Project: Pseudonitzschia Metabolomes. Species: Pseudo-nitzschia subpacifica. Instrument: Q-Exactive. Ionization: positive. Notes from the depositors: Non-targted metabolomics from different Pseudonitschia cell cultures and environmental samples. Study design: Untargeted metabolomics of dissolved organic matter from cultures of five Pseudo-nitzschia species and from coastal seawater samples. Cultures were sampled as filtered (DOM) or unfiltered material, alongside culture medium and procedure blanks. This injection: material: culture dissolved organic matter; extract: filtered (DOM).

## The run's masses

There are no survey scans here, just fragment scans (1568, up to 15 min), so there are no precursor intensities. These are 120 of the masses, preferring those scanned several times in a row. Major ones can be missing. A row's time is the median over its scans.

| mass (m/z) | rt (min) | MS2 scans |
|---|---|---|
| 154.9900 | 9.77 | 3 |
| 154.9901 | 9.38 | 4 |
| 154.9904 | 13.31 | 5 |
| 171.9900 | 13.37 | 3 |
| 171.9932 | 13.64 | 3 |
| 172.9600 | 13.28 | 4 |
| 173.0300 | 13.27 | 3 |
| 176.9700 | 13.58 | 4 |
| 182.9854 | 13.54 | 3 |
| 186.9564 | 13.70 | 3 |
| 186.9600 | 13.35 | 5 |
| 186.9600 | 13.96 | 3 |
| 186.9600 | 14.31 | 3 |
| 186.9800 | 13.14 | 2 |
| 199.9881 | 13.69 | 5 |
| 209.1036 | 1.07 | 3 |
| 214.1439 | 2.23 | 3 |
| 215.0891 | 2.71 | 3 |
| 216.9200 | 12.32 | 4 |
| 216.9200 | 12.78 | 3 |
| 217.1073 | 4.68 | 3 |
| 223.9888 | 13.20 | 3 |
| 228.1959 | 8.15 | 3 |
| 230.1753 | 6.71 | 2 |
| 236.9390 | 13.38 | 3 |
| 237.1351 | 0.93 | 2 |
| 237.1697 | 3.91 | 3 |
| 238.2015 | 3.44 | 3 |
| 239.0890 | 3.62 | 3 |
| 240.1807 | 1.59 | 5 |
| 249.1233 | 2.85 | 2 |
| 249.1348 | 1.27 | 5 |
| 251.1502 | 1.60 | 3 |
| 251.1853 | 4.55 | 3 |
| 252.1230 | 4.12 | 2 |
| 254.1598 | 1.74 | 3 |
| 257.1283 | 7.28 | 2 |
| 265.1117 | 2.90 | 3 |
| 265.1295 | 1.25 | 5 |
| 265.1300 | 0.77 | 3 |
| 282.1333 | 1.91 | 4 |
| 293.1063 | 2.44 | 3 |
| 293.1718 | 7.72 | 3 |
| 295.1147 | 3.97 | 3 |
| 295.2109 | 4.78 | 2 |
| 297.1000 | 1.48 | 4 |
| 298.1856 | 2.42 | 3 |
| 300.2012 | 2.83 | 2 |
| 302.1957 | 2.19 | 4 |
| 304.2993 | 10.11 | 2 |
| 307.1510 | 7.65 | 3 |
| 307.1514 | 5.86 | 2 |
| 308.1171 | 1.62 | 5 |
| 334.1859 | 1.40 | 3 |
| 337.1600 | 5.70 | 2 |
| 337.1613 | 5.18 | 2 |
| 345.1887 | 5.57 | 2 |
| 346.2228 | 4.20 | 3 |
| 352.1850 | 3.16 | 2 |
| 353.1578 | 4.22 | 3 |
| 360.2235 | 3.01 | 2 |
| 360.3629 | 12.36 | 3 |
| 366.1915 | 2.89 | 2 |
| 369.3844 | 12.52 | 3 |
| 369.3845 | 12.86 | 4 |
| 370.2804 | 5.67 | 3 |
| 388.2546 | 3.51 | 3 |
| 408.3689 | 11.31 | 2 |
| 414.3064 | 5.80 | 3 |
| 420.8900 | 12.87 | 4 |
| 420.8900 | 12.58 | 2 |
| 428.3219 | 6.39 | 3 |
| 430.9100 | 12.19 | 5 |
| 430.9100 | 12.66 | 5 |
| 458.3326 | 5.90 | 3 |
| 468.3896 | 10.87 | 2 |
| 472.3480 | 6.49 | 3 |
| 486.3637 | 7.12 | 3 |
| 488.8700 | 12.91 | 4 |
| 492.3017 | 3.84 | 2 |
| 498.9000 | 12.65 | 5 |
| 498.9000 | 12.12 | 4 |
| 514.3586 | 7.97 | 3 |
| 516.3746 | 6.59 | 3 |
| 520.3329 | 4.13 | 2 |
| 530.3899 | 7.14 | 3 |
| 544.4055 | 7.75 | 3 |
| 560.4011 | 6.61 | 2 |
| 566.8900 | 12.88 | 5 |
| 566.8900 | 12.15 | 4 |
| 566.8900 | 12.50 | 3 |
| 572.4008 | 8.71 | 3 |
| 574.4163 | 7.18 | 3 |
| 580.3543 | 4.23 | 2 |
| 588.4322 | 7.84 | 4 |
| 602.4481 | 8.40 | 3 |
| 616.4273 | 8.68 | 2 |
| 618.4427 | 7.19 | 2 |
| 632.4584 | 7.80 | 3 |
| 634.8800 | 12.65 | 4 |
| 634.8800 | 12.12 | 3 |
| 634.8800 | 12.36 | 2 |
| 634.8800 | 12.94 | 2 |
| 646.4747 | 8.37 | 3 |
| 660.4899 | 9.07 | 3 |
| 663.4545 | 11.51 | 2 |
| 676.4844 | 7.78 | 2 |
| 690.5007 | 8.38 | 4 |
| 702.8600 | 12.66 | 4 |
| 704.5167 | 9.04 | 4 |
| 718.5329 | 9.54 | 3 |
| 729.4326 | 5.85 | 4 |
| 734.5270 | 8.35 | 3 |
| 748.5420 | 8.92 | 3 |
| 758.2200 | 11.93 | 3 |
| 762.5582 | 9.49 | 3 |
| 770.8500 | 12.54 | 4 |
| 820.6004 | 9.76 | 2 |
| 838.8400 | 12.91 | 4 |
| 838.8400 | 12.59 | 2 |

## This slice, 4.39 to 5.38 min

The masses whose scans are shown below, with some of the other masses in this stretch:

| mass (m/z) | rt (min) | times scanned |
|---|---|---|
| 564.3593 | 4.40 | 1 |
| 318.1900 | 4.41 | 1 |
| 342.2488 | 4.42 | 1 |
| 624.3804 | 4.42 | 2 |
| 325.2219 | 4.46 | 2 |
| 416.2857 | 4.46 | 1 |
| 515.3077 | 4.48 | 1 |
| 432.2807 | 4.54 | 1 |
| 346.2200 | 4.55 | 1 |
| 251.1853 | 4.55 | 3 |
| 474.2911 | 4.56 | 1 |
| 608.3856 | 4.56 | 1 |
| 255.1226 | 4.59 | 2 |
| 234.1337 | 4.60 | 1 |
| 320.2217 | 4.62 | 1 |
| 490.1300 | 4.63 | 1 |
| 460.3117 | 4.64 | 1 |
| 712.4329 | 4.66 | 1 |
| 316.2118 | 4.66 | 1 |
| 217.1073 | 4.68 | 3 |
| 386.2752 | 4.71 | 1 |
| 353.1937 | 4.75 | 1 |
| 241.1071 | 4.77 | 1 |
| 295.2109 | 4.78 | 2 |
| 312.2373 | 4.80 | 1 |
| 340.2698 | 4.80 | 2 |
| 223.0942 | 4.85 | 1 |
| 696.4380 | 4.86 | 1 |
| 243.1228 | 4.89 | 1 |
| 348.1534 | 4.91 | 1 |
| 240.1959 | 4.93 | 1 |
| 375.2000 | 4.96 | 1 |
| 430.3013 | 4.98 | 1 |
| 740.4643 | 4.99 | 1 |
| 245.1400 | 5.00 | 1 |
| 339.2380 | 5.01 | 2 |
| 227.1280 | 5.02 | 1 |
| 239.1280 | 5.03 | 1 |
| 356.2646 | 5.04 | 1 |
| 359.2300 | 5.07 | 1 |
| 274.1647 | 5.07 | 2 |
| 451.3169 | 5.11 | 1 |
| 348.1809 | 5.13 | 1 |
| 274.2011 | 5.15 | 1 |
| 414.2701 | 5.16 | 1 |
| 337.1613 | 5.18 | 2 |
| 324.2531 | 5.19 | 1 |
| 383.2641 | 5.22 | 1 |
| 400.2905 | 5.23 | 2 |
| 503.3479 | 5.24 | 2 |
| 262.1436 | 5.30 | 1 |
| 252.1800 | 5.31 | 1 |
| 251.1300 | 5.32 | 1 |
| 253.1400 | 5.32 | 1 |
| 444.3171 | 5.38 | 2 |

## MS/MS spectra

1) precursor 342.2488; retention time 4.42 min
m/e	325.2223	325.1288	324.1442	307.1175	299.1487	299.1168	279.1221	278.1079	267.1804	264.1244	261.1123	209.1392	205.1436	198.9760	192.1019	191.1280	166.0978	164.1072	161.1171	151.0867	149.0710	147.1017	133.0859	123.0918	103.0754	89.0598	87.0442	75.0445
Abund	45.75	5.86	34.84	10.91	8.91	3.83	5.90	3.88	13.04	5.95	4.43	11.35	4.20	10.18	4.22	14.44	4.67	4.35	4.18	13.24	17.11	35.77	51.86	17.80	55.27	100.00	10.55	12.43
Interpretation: Likely formula C15H32O7 ([M+NH4]+, ion C15H36NO7+). Likely class: Organooxygen compounds.
Assigned peaks: 75.0445 C3H7O2+; 87.0442 C4H7O2+; 89.0598 C4H9O2+; 103.0754 C5H11O2+; 133.0859 C6H13O3+; 147.1017 C7H15O3+; 161.1171 C8H17O3+; 164.1072 C10H14NO+; 209.1392 C9H21O5+; 267.1804 C12H27O6+ (loss of C3H9NO); 325.2223 C15H33O7+ (loss of NH3)

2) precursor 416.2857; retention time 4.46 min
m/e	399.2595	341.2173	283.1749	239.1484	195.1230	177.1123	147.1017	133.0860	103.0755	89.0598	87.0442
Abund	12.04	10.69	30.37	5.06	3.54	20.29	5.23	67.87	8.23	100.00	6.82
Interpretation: Likely formula C18H38O9 ([M+NH4]+, ion C18H42NO9+). Likely class: Organooxygen compounds.
Structure candidates for C18H38O9 [M+NH4]+, most likely first: CC(O)COC(C)COCCOCCOCCOCCOCCOCCO (in silico) 0.13; COCCOCCOCCOCCOCCOCCOCCOCCCO 0.05; COCCOCCOCCOCCOCCOCCOCCOCCOC 0.05; CC(CO)OCC(C)OCCOCCOCCOCCOCCOCCO (in silico) 0.03; not listed 0.74
Assigned peaks: 87.0442 C4H7O2+; 89.0598 C4H9O2+; 103.0755 C5H11O2+; 133.0860 C6H13O3+; 147.1017 C7H15O3+; 177.1123 C8H17O4+; 239.1484 C10H23O6+; 283.1749 C12H27O7+; 341.2173 C15H33O8+ (loss of C3H9NO); 399.2595 C18H39O9+ (loss of NH3)

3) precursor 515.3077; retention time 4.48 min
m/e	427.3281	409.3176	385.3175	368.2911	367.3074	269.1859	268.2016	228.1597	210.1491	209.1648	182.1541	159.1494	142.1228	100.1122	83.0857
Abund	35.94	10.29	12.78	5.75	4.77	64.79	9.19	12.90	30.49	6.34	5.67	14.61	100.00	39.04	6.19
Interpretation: Likely formula C24H42N4O8 ([M+H]+, ion C24H43N4O8+).
Structure candidates for C24H42N4O8 [M+H]+, most likely first: O=C(O)CC(=O)NCCCCCCNC(=O)CCCCC(=O)NCCCCCCNC(=O)CC(=O)O (in silico) 0.18; not listed 0.82
Assigned peaks: 83.0857 C6H11+; 100.1122 C6H14N+; 142.1228 C8H16NO+; 159.1494 C8H19N2O+; 182.1541 C11H20NO+; 209.1648 C12H21N2O+; 210.1491 C12H20NO2+; 228.1597 C12H22NO3+; 268.2016 C14H26N3O2+; 269.1859 C14H25N2O3+; 367.3074 C20H39N4O2+; 368.2911 C20H38N3O3+; 385.3175 C20H41N4O3+; 409.3176 C22H41N4O3+; 427.3281 C22H43N4O4+ (loss of C2O4)

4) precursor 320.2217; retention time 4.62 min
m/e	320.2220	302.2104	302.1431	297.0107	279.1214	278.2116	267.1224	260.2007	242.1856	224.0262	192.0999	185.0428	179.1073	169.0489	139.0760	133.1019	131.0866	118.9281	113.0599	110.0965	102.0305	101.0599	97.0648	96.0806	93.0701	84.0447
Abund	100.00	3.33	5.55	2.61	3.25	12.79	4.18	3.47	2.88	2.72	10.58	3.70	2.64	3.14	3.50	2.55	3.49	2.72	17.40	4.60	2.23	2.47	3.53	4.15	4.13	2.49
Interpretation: Best ion formula, uncertain: C19H30NO3+.
Structure candidates, most likely first: Dihydrotetrabenazine, COc1cc2c(cc1OC)C1CC(O)C(CC(C)C)CN1CC2 as [M+H]+ 0.05; 6beta-hydroxyandrost-4-ene-3,17-dione, CC12CCC3C(CC(O)C4=CC(=O)CCC43C)C1CCC2=O as [M+NH4]+ 0.04; formestane, CC12CCC3C(CCC4=C(O)C(=O)CCC43C)C1CCC2=O as [M+NH4]+ 0.03; not listed 0.88
Assigned peaks: 84.0447 C4H6NO+; 93.0701 C7H9+; 96.0806 C6H10N+; 97.0648 C6H9O+; 101.0599 C5H9O2+; 110.0965 C7H12N+; 113.0599 C6H9O2+; 131.0866 C10H11+; 133.1019 C10H13+; 139.0760 C8H11O2+; 179.1073 C11H15O2+; 260.2007 C17H26NO+ (loss of C2H4O2); 278.2116 C17H28NO2+ (loss of C2H2O); 320.2220 C19H30NO3+ (precursor)

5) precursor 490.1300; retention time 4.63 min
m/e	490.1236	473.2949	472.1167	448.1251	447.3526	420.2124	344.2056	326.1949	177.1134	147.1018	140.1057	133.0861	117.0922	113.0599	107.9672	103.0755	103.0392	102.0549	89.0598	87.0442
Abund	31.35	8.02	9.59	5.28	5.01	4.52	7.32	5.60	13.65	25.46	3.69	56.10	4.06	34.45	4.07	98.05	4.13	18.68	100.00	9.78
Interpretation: Formula only (level 4): ion C20H18F2N7O6+; adduct uncertain.
Assigned peaks: 87.0442 C4H7O2+; 89.0598 C4H9O2+; 102.0549 C4H8NO2+; 103.0392 C4H7O3+; 103.0755 C5H11O2+; 113.0599 C6H9O2+; 133.0861 C6H13O3+; 177.1134 C9H13N4+; 472.1167 C20H16F2N7O5+ (loss of H2O); 490.1236 C20H18F2N7O6+ (precursor)

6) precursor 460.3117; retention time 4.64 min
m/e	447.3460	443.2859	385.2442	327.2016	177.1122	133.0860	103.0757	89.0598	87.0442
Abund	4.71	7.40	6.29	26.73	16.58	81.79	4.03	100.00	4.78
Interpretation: Likely formula C20H42O10 ([M+NH4]+, ion C20H46NO10+). Likely class: Organooxygen compounds.
Structure candidates for C20H42O10 [M+NH4]+, most likely first: CC(O)COC(C)COCCOCCOCCOCCOCCOCCOCCO (in silico) 0.09; CC(CO)OCC(C)OCCOCCOCCOCCOCCOCCOCCO (in silico) 0.06; not listed 0.85
Assigned peaks: 87.0442 C4H7O2+; 89.0598 C4H9O2+; 103.0757 C5H11O2+; 133.0860 C6H13O3+; 177.1122 C8H17O4+; 327.2016 C14H31O8+; 385.2442 C17H37O9+ (loss of C3H9NO); 443.2859 C20H43O10+ (loss of NH3)

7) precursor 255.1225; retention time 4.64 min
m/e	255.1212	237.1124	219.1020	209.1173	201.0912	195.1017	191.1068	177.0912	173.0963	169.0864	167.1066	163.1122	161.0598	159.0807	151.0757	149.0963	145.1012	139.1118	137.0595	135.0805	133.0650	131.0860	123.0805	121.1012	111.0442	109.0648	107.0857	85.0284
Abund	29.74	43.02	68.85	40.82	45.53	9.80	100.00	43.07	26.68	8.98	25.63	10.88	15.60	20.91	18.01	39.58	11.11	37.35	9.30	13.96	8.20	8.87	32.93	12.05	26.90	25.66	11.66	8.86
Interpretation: Likely formula C13H18O5 ([M+H]+, ion C13H19O5+).
Assigned peaks: 85.0284 C4H5O2+; 107.0857 C8H11+; 109.0648 C7H9O+; 111.0442 C6H7O2+; 121.1012 C9H13+; 123.0805 C8H11O+; 131.0860 C10H11+; 133.0650 C9H9O+; 135.0805 C9H11O+; 137.0595 C8H9O2+; 139.1118 C9H15O+; 145.1012 C11H13+; 149.0963 C10H13O+; 151.0757 C9H11O2+; 159.0807 C11H11O+; 161.0598 C10H9O2+; 163.1122 C11H15O+ (loss of C2H4O4); 167.1066 C10H15O2+ (loss of C3H4O3); 169.0864 C9H13O3+ (loss of C4H6O2); 173.0963 C12H13O+; 177.0912 C11H13O2+ (loss of C2H6O3); 191.1068 C12H15O2+ (loss of CH2O2 + H2O); 195.1017 C11H15O3+ (loss of C2H4O2); 201.0912 C13H13O2+ (loss of 3 H2O); 209.1173 C12H17O3+ (loss of CH2O2); 219.1020 C13H15O3+ (loss of 2 H2O); 237.1124 C13H17O4+ (loss of H2O); 255.1212 C13H19O5+ (precursor)

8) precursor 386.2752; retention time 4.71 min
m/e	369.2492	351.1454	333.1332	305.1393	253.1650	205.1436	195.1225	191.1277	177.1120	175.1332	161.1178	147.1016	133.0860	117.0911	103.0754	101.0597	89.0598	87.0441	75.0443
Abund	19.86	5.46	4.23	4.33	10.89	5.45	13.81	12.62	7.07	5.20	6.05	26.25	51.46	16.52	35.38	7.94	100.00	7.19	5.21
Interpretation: Likely formula C17H36O8 ([M+NH4]+, ion C17H40NO8+). Likely class: Organooxygen compounds.
Assigned peaks: 75.0443 C3H7O2+; 87.0441 C4H7O2+; 89.0598 C4H9O2+; 101.0597 C5H9O2+; 103.0754 C5H11O2+; 117.0911 C6H13O2+; 133.0860 C6H13O3+; 147.1016 C7H15O3+; 161.1178 C8H17O3+; 175.1332 C9H19O3+; 177.1120 C8H17O4+; 191.1277 C9H19O4+; 195.1225 C8H19O5+; 205.1436 C10H21O4+; 253.1650 C11H25O6+; 369.2492 C17H37O8+ (loss of NH3)

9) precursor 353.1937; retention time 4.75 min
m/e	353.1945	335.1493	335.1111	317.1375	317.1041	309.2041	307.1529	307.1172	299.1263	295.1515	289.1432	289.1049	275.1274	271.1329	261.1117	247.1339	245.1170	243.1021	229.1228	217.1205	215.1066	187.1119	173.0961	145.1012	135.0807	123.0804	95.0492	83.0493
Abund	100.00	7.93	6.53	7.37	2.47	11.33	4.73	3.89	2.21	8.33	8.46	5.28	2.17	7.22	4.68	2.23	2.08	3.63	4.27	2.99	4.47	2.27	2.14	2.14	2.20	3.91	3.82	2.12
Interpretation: Likely formula C17H30O6 ([M+Na]+, ion C17H30NaO6+).
Assigned peaks: 83.0493 C5H7O+; 95.0492 C6H7O+; 123.0804 C8H11O+; 135.0807 C9H11O+; 145.1012 C11H13+; 173.0961 C12H13O+; 187.1119 C13H15O+; 215.1066 C14H15O2+; 217.1205 C12H18NaO2+; 229.1228 C15H17O2+; 247.1339 C15H19O3+; 295.1515 C14H24NaO5+ (loss of C3H6O); 307.1529 C15H24NaO5+ (loss of C2H6O); 309.2041 C16H30NaO4+ (loss of CO2); 353.1945 C17H30NaO6+ (precursor)

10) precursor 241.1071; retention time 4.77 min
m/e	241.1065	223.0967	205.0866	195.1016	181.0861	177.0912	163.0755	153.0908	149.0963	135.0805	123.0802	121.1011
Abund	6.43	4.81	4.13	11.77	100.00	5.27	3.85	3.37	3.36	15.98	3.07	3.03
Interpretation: Likely formula C12H16O5 ([M+H]+, ion C12H17O5+).
Assigned peaks: 135.0805 C9H11O+; 177.0912 C11H13O2+ (loss of CH2O2 + H2O); 181.0861 C10H13O3+ (loss of C2H4O2); 195.1016 C11H15O3+ (loss of CH2O2); 205.0866 C12H13O3+ (loss of 2 H2O); 223.0967 C12H15O4+ (loss of H2O); 241.1065 C12H17O5+ (precursor)

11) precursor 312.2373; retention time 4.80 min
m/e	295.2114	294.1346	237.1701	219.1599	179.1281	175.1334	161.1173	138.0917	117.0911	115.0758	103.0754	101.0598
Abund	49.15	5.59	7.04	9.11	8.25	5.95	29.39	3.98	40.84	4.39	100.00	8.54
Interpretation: Likely formula C14H30O6 ([M+NH4]+, ion C14H34NO6+). Likely class: Organooxygen compounds.
Structure candidates for C14H30O6 [M+NH4]+, most likely first: OCCCOCCCOCCCOCCOCCCO (in silico) 0.10; OCCCOCCCOCCCOCCCOCCO (in silico) 0.03; not listed 0.87
Assigned peaks: 101.0598 C5H9O2+; 103.0754 C5H11O2+; 115.0758 C6H11O2+; 117.0911 C6H13O2+; 161.1173 C8H17O3+; 179.1281 C8H19O4+; 219.1599 C11H23O4+; 237.1701 C11H25O5+ (loss of C3H9NO); 295.2114 C14H31O6+ (loss of NH3)

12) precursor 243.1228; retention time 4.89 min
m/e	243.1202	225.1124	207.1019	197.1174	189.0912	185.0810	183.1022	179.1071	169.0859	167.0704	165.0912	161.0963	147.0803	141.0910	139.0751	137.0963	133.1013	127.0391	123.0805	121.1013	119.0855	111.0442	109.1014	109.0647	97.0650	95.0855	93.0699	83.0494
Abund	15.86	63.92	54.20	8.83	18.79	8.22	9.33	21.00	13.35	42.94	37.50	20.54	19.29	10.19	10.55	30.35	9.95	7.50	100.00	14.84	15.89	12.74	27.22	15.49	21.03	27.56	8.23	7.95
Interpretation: Likely formula C12H18O5 ([M+H]+, ion C12H19O5+).
Assigned peaks: 83.0494 C5H7O+; 93.0699 C7H9+; 95.0855 C7H11+; 97.0650 C6H9O+; 109.0647 C7H9O+; 109.1014 C8H13+; 111.0442 C6H7O2+; 119.0855 C9H11+; 121.1013 C9H13+; 123.0805 C8H11O+; 127.0391 C6H7O3+; 133.1013 C10H13+; 137.0963 C9H13O+; 139.0751 C8H11O2+; 141.0910 C8H13O2+; 147.0803 C10H11O+; 161.0963 C11H13O+; 165.0912 C10H13O2+ (loss of C2H6O3); 167.0704 C9H11O3+ (loss of C3H8O2); 169.0859 C9H13O3+ (loss of C3H6O2); 179.1071 C11H15O2+ (loss of CH2O2 + H2O); 183.1022 C10H15O3+ (loss of C2H4O2); 185.0810 C9H13O4+ (loss of C3H6O); 189.0912 C12H13O2+ (loss of 3 H2O); 197.1174 C11H17O3+ (loss of CH2O2); 207.1019 C12H15O3+ (loss of 2 H2O); 225.1124 C12H17O4+ (loss of H2O); 243.1202 C12H19O5+ (precursor)

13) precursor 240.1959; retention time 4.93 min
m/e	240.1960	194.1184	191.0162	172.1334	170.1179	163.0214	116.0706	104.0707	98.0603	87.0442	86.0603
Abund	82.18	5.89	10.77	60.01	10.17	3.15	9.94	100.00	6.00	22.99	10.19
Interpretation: Likely formula C14H25NO2 ([M+H]+, ion C14H26NO2+).
Structure candidates for C14H25NO2 [M+H]+, most likely first: CC(C)=CCN(CC=C(C)C)CCCC(=O)O (in silico) 0.11; not listed 0.89
Assigned peaks: 86.0603 C4H8NO+; 87.0442 C4H7O2+; 98.0603 C5H8NO+; 104.0707 C4H10NO2+; 116.0706 C5H10NO2+; 170.1179 C9H16NO2+ (loss of C5H10); 172.1334 C9H18NO2+ (loss of C5H8); 240.1960 C14H26NO2+ (precursor)

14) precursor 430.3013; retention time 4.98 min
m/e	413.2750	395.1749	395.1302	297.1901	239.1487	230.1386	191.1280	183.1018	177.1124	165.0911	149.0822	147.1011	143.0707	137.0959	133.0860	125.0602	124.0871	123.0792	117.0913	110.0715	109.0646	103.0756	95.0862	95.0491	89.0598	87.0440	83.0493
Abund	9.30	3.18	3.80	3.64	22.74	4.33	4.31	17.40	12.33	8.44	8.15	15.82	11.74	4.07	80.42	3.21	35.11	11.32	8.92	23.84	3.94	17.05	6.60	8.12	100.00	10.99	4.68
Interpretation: Likely formula C19H40O9 ([M+NH4]+, ion C19H44NO9+). Likely class: Organooxygen compounds.
Assigned peaks: 83.0493 C5H7O+; 87.0440 C4H7O2+; 89.0598 C4H9O2+; 95.0491 C6H7O+; 95.0862 C7H11+; 103.0756 C5H11O2+; 117.0913 C6H13O2+; 133.0860 C6H13O3+; 137.0959 C9H13O+; 143.0707 C7H11O3+; 147.1011 C7H15O3+; 165.0911 C10H13O2+; 177.1124 C8H17O4+; 183.1018 C10H15O3+; 191.1280 C9H19O4+; 230.1386 C11H20NO4+; 239.1487 C10H23O6+; 413.2750 C19H41O9+ (loss of NH3)

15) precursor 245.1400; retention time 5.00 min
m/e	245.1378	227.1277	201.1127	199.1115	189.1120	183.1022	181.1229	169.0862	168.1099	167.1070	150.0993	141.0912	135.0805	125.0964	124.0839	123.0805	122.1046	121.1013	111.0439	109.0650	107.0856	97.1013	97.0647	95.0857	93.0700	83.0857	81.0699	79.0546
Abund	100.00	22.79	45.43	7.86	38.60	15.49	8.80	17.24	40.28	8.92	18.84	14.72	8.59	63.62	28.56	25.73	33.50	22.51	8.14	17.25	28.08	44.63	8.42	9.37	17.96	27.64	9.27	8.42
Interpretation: Losses from the precursor: CH2O2 + H2O to 181.1229. Low-mass fragments fit 169.0862 C9H13O3+, 167.1070 C10H15O2+, 141.0912 C8H13O2+, 125.0964 C8H13O+, 123.0805 C8H11O+, 121.1013 C9H13+, 111.0439 C6H7O2+, 109.0650 C7H9O+, 107.0856 C8H11+, 97.1013 C7H13+, 97.0647 C6H9O+, 95.0857 C7H11+, 93.0700 C7H9+, 83.0857 C6H11+, 81.0699 C6H9+, 79.0546 C6H7+. Formula: undetermined. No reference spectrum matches.

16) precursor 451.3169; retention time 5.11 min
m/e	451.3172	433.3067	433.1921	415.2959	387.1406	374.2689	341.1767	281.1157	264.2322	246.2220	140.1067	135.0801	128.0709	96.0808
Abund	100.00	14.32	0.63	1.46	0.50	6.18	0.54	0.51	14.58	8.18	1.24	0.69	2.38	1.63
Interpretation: Composition C25H43N2O5+; not identified further.
Assigned peaks: 96.0808 C6H10N+; 128.0709 C6H10NO2+; 135.0801 C9H11O+; 140.1067 C8H14NO+; 246.2220 C17H28N+; 264.2322 C17H30NO+; 374.2689 C23H36NO3+ (loss of C2H7NO2); 415.2959 C25H39N2O3+ (loss of 2 H2O); 433.3067 C25H41N2O4+ (loss of H2O); 451.3172 C25H43N2O5+ (precursor)

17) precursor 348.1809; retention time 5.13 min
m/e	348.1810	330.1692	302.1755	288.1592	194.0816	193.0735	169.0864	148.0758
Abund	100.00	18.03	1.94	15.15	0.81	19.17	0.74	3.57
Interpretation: Likely formula C19H25NO5 ([M+H]+, ion C19H26NO5+).
Assigned peaks: 148.0758 C9H10NO+; 193.0735 C10H11NO3+•; 194.0816 C10H12NO3+; 288.1592 C17H22NO3+ (loss of C2H4O2); 302.1755 C18H24NO3+ (loss of CH2O2); 330.1692 C19H24NO4+ (loss of H2O); 348.1810 C19H26NO5+ (precursor)

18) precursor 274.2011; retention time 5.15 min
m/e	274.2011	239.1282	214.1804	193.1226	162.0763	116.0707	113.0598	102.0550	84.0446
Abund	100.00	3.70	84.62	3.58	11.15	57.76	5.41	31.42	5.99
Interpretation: Likely formula C14H27NO4 ([M+H]+, ion C14H28NO4+). Likely class: Carboxylic acids and derivatives.
Structure candidates for C14H27NO4 [M+H]+, most likely first: 3-[2-carboxyethyl(octyl)amino]propanoic acid, CCCCCCCCN(CCC(=O)O)CCC(=O)O 0.36; 3-[2-carboxyethyl(2-ethylhexyl)amino]propanoic acid, CCCCC(CC)CN(CCC(=O)O)CCC(=O)O 0.18; not listed 0.46
Assigned peaks: 84.0446 C4H6NO+; 102.0550 C4H8NO2+; 113.0598 C6H9O2+; 116.0707 C5H10NO2+; 162.0763 C6H12NO4+; 193.1226 C12H17O2+; 214.1804 C12H24NO2+ (loss of C2H4O2); 274.2011 C14H28NO4+ (precursor)

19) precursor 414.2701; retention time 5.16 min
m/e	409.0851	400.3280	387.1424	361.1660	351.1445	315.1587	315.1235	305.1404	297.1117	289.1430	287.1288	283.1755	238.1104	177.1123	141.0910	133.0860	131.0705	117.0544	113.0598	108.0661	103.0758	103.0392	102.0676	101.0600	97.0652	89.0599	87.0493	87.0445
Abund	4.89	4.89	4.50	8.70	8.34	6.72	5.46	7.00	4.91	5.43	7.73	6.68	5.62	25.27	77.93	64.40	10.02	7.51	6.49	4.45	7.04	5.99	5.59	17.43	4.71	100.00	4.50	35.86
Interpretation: Likely formula C18H36O9 ([M+NH4]+, ion C18H40NO9+).
Assigned peaks: 87.0445 C4H7O2+; 89.0599 C4H9O2+; 97.0652 C6H9O+; 101.0600 C5H9O2+; 103.0392 C4H7O3+; 103.0758 C5H11O2+; 113.0598 C6H9O2+; 117.0544 C5H9O3+; 131.0705 C6H11O3+; 133.0860 C6H13O3+; 141.0910 C8H13O2+; 177.1123 C8H17O4+; 283.1755 C12H27O7+

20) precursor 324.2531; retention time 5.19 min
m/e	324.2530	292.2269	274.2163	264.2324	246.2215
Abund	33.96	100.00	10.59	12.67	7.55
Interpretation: Likely formula C19H33NO3 ([M+H]+, ion C19H34NO3+).
Assigned peaks: 246.2215 C17H28N+ (loss of C2H6O3); 264.2324 C17H30NO+ (loss of C2H4O2); 274.2163 C18H28NO+; 292.2269 C18H30NO2+ (loss of CH4O); 324.2530 C19H34NO3+ (precursor)

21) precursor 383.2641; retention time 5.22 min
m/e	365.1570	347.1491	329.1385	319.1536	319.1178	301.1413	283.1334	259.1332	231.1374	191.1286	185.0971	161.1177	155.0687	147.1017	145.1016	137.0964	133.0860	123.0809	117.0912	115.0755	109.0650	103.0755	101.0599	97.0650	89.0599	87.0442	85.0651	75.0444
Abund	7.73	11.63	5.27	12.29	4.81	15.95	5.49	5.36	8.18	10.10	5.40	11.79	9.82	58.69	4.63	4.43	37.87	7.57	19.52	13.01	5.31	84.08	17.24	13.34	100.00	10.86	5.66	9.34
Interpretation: Likely formula C18H38O8 ([M+H]+, ion C18H39O8+). Likely class: Organooxygen compounds.
Assigned peaks: 75.0444 C3H7O2+; 85.0651 C5H9O+; 87.0442 C4H7O2+; 89.0599 C4H9O2+; 97.0650 C6H9O+; 101.0599 C5H9O2+; 103.0755 C5H11O2+; 109.0650 C7H9O+; 115.0755 C6H11O2+; 117.0912 C6H13O2+; 123.0809 C8H11O+; 133.0860 C6H13O3+; 137.0964 C9H13O+; 145.1016 C11H13+; 147.1017 C7H15O3+; 161.1177 C8H17O3+; 185.0971 C13H13O+; 191.1286 C9H19O4+

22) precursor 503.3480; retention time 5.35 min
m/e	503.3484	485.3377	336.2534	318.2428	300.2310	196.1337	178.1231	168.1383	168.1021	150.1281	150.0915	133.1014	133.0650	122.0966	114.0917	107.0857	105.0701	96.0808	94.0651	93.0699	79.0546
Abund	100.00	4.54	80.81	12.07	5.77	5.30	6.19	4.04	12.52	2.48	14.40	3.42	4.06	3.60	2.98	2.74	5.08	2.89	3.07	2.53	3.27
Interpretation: Composition C29H47N2O5+; not identified further.
Assigned peaks: 79.0546 C6H7+; 105.0701 C8H9+; 122.0966 C8H12N+; 133.0650 C9H9O+; 133.1014 C10H13+; 150.0915 C9H12NO+; 168.1021 C9H14NO2+; 168.1383 C10H18NO+; 178.1231 C11H16NO+; 196.1337 C11H18NO2+; 318.2428 C20H32NO2+; 336.2534 C20H34NO3+; 485.3377 C29H45N2O4+ (loss of H2O); 503.3484 C29H47N2O5+ (precursor)

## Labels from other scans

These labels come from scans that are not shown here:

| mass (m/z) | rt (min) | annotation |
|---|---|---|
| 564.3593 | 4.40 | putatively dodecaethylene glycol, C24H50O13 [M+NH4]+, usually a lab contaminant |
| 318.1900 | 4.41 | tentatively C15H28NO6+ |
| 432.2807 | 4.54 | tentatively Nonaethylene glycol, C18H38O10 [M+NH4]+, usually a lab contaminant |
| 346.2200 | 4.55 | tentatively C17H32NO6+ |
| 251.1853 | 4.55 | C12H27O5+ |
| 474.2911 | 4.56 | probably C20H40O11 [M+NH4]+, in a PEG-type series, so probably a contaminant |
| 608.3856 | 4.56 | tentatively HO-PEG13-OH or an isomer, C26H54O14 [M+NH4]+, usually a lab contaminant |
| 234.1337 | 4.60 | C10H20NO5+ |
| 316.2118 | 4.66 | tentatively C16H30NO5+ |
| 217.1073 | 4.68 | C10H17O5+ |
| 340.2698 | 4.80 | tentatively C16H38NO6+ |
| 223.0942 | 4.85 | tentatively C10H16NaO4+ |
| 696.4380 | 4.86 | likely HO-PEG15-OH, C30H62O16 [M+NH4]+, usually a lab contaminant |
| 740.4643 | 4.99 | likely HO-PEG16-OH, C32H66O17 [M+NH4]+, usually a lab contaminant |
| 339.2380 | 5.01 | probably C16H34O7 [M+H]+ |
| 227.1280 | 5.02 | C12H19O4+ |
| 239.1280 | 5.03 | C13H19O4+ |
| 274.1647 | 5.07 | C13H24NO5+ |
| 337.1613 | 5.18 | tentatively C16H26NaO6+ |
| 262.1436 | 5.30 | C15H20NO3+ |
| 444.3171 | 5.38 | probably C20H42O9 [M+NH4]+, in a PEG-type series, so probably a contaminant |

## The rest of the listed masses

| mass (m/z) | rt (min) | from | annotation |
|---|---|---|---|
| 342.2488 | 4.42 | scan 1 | probably C15H32O7 [M+NH4]+ |
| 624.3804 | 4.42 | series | likely an ethoxylated polymer, one of a series 44.026 Da apart in neutral mass |
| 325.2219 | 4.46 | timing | probably [M+H]+ of the molecule that gives 342.2488 (C15H32O7) |
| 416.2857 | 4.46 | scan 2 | probably C18H38O9 [M+NH4]+ |
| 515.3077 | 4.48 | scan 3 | probably C24H42N4O8 [M+H]+ |
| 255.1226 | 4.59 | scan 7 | probably C13H18O5 [M+H]+ |
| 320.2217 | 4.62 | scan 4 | tentatively C19H30NO3+ |
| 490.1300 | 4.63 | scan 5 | C20H18F2N7O6+ |
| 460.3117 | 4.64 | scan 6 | probably C20H42O10 [M+NH4]+ |
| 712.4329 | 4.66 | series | likely an ethoxylated polymer, one of a series 44.026 Da apart in neutral mass |
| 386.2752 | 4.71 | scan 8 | probably C17H36O8 [M+NH4]+ |
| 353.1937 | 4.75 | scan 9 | probably C17H30O6 [M+Na]+ |
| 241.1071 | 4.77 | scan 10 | probably C12H16O5 [M+H]+ |
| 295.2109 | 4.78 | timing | probably [M+H]+ of the molecule that gives 312.2373 (C14H30O6), in a PEG-type series, so probably a contaminant |
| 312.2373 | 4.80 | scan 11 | probably C14H30O6 [M+NH4]+, in a PEG-type series, so probably a contaminant |
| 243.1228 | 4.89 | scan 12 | probably C12H18O5 [M+H]+ |
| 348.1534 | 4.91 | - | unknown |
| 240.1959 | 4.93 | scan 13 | probably C14H25NO2 [M+H]+ |
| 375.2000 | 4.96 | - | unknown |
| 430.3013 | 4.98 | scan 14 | probably C19H40O9 [M+NH4]+ |
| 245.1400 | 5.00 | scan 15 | unknown |
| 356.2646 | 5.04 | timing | probably [M+NH4]+ of the molecule that gives 339.2380 (C16H34O7) |
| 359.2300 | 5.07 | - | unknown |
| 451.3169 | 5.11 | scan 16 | C25H43N2O5+ |
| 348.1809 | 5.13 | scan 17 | probably C19H25NO5 [M+H]+ |
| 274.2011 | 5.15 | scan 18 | probably C14H27NO4 [M+H]+ |
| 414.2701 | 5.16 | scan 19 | probably C18H36O9 [M+NH4]+ |
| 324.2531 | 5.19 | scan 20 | probably C19H33NO3 [M+H]+ |
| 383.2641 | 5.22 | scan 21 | probably C18H38O8 [M+H]+ |
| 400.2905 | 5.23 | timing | probably [M+NH4]+ of the molecule that gives 383.2641 (C18H38O8) |
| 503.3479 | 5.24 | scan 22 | C29H47N2O5+ |
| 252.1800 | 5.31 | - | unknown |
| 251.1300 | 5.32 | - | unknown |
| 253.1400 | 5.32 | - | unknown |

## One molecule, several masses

- At 4.42 min, 2 masses probably come from one molecule, C15H32O7: 342.2488 [M+NH4]+ and 325.2219 [M+H]+.
- At 4.80 min, 2 masses probably come from one molecule, C14H30O6, in a PEG-type series, so probably a contaminant: 312.2373 [M+NH4]+ and 295.2109 [M+H]+.
- At 5.01 min, 2 masses probably come from one molecule, C16H34O7: 339.2380 [M+H]+ and 356.2646 [M+NH4]+.
- At 5.22 min, 2 masses probably come from one molecule, C18H38O8: 383.2641 [M+H]+ and 400.2905 [M+NH4]+.